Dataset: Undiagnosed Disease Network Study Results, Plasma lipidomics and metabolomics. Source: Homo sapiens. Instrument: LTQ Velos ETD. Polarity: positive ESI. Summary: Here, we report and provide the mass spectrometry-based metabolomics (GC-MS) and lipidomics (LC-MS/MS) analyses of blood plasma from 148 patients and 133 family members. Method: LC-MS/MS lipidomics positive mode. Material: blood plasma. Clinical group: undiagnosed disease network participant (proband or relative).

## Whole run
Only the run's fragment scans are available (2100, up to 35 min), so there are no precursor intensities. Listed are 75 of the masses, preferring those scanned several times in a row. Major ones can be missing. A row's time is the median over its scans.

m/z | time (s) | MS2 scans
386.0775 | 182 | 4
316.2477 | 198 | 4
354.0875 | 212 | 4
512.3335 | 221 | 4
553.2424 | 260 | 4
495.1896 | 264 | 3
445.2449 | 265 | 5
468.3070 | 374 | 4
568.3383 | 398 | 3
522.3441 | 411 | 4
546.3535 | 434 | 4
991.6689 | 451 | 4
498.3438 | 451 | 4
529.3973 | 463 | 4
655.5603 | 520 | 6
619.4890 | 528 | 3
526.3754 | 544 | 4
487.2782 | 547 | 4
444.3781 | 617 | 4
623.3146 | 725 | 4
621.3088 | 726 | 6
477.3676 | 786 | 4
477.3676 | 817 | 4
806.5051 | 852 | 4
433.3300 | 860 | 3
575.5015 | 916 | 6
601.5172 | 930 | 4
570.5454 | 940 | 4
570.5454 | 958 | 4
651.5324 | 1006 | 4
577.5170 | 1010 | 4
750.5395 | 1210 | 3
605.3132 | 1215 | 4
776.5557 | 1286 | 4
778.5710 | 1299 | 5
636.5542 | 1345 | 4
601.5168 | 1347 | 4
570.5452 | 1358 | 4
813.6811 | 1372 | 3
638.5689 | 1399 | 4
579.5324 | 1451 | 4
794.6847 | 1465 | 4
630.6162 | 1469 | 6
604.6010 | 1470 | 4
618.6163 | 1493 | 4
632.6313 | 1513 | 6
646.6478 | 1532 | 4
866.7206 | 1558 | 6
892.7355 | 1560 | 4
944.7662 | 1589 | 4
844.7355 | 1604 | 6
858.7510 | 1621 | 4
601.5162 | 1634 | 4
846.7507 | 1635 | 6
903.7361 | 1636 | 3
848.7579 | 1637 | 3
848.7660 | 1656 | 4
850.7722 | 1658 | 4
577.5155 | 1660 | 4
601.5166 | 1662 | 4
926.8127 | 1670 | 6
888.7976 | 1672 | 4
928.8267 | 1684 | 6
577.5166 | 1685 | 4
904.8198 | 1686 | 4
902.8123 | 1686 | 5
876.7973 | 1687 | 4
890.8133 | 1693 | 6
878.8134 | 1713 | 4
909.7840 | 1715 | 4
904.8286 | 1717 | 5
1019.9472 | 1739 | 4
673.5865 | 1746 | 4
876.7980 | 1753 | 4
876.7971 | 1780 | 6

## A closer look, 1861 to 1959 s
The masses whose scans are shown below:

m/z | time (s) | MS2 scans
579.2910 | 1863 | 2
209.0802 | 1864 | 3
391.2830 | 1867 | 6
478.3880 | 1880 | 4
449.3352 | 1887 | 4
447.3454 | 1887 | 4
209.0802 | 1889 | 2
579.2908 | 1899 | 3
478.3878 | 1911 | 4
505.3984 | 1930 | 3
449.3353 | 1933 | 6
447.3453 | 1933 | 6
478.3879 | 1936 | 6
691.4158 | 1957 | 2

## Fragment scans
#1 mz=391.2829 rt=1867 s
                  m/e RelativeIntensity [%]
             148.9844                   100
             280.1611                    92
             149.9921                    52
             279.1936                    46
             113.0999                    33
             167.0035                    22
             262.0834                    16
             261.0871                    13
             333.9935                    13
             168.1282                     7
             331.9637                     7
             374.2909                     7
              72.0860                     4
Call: Ion C24H39O4+, likely [M+H]+ of C24H38O4; structure open. Much of the strong signal is not assigned to this ion.

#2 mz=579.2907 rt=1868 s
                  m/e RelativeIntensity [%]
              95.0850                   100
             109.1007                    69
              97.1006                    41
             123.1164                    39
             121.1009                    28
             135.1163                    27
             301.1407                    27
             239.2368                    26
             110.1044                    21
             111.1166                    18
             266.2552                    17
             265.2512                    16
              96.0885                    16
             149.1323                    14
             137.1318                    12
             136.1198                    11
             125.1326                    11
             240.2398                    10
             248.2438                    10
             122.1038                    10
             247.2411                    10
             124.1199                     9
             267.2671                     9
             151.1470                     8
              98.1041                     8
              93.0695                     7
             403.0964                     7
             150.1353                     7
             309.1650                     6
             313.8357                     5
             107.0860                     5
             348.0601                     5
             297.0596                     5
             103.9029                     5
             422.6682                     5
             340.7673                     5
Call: Tentative composition C32H44NaO8+. This ion alone may not settle the call.
Peak assignments:
  93.0695 = C7H9+
  95.0850 = C7H11+
  97.1006 = C7H13+
  107.0860 = C8H11+
  109.1007 = C8H13+
  111.1166 = C8H15+
  121.1009 = C9H13+
  123.1164 = C9H15+
  125.1326 = C9H17+
  135.1163 = C10H15+
  137.1318 = C10H17+
  149.1323 = C11H17+
  151.1470 = C11H19+
  239.2368 = C16H31O+
  247.2411 = C18H31+
  265.2512 = C18H33O+
  267.2671 = C18H35O+
  297.0596 = C13H13O8+
  301.1407 = C16H22NaO4+

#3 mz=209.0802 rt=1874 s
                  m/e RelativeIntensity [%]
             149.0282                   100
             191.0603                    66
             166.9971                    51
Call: Tentative composition C11H13O4+. This scan alone may not settle the call. Much of the strong signal is not assigned to this ion.

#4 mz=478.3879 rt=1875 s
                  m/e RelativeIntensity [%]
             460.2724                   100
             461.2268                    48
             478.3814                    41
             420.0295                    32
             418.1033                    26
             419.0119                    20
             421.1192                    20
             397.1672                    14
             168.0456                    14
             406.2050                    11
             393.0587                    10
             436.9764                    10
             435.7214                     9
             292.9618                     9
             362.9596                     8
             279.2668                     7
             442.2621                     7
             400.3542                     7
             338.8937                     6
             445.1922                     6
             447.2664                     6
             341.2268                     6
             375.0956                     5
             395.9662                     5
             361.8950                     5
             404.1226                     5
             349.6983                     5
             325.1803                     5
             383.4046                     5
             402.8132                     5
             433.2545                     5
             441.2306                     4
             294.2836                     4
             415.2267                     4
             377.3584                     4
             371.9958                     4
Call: Tentative composition C29H52NO4+. This scan alone may not settle the call. Much of the strong signal is not assigned to this ion.

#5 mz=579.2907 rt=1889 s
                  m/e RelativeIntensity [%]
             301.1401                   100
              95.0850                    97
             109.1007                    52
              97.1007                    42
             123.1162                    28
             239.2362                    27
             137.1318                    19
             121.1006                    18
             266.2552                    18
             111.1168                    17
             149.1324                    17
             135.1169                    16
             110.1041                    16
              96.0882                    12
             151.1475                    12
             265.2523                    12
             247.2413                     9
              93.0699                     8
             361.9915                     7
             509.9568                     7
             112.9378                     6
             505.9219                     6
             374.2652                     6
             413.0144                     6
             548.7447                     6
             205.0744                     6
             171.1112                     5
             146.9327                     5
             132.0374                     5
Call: Tentative composition C32H44NaO8+. This ion alone may not settle the call.
Peak assignments:
  93.0699 = C7H9+
  95.0850 = C7H11+
  97.1007 = C7H13+
  109.1007 = C8H13+
  111.1168 = C8H15+
  121.1006 = C9H13+
  123.1162 = C9H15+
  135.1169 = C10H15+
  137.1318 = C10H17+
  149.1324 = C11H17+
  151.1475 = C11H19+
  239.2362 = C16H31O+
  247.2413 = C18H31+
  265.2523 = C18H33O+
  301.1401 = C16H22NaO4+

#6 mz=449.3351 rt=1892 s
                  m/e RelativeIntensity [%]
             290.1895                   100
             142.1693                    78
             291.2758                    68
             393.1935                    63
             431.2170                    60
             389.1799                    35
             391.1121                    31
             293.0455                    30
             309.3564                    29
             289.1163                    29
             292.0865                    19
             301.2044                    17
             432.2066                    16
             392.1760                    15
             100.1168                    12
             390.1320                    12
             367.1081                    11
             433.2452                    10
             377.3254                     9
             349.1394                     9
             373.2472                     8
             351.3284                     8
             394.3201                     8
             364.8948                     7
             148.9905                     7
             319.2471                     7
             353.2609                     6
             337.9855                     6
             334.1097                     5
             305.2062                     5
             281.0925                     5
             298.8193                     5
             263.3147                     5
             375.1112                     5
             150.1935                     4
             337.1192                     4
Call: Tentative composition C26H45N2O4+. This scan alone may not settle the call.

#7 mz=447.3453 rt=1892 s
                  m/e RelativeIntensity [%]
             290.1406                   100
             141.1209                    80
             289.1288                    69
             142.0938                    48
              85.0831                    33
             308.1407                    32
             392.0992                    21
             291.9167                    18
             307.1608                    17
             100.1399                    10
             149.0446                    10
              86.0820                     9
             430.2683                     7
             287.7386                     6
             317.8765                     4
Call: Tentative composition C28H47O4+. This scan alone may not settle the call. Much of the strong signal is not assigned to this ion.

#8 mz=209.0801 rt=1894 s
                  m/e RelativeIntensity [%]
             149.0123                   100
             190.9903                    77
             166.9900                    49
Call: Tentative composition C11H13O4+. This scan alone may not settle the call. Much of the strong signal is not assigned to this ion.

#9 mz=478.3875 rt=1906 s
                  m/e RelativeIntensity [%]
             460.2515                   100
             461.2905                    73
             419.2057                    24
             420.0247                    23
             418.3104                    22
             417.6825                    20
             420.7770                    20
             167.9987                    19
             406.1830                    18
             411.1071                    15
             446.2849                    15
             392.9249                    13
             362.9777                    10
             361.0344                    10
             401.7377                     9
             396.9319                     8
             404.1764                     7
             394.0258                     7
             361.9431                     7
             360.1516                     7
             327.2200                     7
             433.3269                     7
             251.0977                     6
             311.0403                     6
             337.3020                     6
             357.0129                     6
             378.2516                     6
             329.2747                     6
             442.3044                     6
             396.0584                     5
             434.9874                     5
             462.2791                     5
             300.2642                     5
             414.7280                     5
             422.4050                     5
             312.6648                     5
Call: Tentative composition C29H52NO4+. Much of the strong signal is not assigned to this ion.

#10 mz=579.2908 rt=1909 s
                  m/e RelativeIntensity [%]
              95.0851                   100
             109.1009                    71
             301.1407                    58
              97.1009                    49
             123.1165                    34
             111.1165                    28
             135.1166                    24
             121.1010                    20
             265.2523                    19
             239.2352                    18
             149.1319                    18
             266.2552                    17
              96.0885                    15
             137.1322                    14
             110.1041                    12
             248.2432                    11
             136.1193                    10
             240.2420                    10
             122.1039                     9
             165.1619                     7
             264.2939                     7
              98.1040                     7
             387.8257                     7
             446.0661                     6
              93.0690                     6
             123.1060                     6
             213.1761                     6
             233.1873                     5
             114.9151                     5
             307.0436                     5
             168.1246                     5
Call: Tentative composition C32H44NaO8+. This ion alone may not settle the call.
Peak assignments:
  93.0690 = C7H9+
  95.0851 = C7H11+
  97.1009 = C7H13+
  109.1009 = C8H13+
  111.1165 = C8H15+
  121.1010 = C9H13+
  123.1165 = C9H15+
  135.1166 = C10H15+
  137.1322 = C10H17+
  149.1319 = C11H17+
  233.1873 = C14H26NaO+
  265.2523 = C18H33O+
  301.1407 = C16H22NaO4+
  307.0436 = C14H11O8+

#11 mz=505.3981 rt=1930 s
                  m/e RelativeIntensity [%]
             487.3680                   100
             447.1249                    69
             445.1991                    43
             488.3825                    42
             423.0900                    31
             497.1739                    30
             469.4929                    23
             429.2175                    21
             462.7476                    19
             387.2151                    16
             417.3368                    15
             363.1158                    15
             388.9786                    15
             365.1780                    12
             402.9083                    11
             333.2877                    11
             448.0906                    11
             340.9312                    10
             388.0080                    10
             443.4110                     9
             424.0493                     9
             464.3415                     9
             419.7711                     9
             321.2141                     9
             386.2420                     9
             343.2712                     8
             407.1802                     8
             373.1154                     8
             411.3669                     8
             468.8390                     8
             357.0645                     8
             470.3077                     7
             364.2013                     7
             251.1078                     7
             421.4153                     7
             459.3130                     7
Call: Tentative composition C30H53N2O4+. This scan alone may not settle the call.

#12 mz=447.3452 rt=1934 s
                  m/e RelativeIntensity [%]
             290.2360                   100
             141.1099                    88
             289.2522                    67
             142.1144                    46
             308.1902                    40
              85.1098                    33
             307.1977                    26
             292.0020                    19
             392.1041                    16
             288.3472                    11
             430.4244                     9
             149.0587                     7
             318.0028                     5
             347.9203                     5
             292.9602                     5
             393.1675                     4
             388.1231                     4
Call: Tentative composition C28H47O4+. Much of the strong signal is not assigned to this ion.

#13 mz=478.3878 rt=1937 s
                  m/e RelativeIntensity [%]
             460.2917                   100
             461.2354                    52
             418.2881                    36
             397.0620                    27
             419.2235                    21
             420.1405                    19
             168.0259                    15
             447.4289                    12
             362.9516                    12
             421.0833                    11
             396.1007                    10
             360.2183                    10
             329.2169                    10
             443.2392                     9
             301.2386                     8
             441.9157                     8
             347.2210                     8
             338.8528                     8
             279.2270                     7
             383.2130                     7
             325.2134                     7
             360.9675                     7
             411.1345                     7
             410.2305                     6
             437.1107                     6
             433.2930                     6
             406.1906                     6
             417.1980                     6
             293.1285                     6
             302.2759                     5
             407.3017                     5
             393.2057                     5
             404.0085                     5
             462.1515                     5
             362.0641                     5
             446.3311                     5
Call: Tentative composition C29H52NO4+. This scan alone may not settle the call. Much of the strong signal is not assigned to this ion.

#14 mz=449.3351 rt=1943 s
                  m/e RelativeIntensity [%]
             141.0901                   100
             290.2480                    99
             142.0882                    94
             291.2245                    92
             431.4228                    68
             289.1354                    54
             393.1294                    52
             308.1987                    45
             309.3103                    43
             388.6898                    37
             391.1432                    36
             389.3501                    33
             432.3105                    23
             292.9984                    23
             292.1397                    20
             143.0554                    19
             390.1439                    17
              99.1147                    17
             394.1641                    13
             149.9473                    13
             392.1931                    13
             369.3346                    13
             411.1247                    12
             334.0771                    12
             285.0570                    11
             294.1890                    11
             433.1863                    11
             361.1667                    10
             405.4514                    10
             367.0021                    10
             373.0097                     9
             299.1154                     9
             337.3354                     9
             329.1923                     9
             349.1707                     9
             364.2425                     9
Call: Tentative composition C26H45N2O4+.

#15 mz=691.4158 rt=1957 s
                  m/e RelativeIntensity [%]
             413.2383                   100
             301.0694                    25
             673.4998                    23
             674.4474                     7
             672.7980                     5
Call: Formula candidates: C35H64O11P+ 0.24.

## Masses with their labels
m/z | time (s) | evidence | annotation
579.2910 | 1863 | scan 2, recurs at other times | tentatively C32H44NaO8+ (perhaps background, or a peak's tail)
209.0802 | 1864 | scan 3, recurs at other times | tentatively C11H13O4+ (the spectrum may be mixed) (perhaps background, or a peak's tail)
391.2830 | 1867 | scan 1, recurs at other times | probably C24H38O4 [M+H]+ (the spectrum may be mixed) (perhaps background, or a peak's tail)
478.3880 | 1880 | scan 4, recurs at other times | tentatively C29H52NO4+ (the spectrum may be mixed) (perhaps background, or a peak's tail)
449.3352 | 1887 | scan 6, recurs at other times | tentatively C26H45N2O4+ (perhaps background, or a peak's tail)
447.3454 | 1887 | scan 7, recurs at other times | tentatively C28H47O4+ (the spectrum may be mixed) (perhaps background, or a peak's tail)
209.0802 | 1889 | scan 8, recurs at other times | tentatively C11H13O4+ (the spectrum may be mixed) (perhaps background, or a peak's tail)
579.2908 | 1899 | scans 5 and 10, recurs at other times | tentatively C32H44NaO8+ (perhaps background, or a peak's tail)
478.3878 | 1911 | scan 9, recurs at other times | tentatively C29H52NO4+ (the spectrum may be mixed) (perhaps background, or a peak's tail)
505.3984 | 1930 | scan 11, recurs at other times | tentatively C30H53N2O4+ (perhaps background, or a peak's tail)
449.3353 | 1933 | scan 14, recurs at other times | tentatively C26H45N2O4+ (perhaps background, or a peak's tail)
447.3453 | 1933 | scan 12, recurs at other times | tentatively C28H47O4+ (the spectrum may be mixed) (perhaps background, or a peak's tail)
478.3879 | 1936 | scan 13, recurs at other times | tentatively C29H52NO4+ (the spectrum may be mixed) (perhaps background, or a peak's tail)
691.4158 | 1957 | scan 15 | unlabelled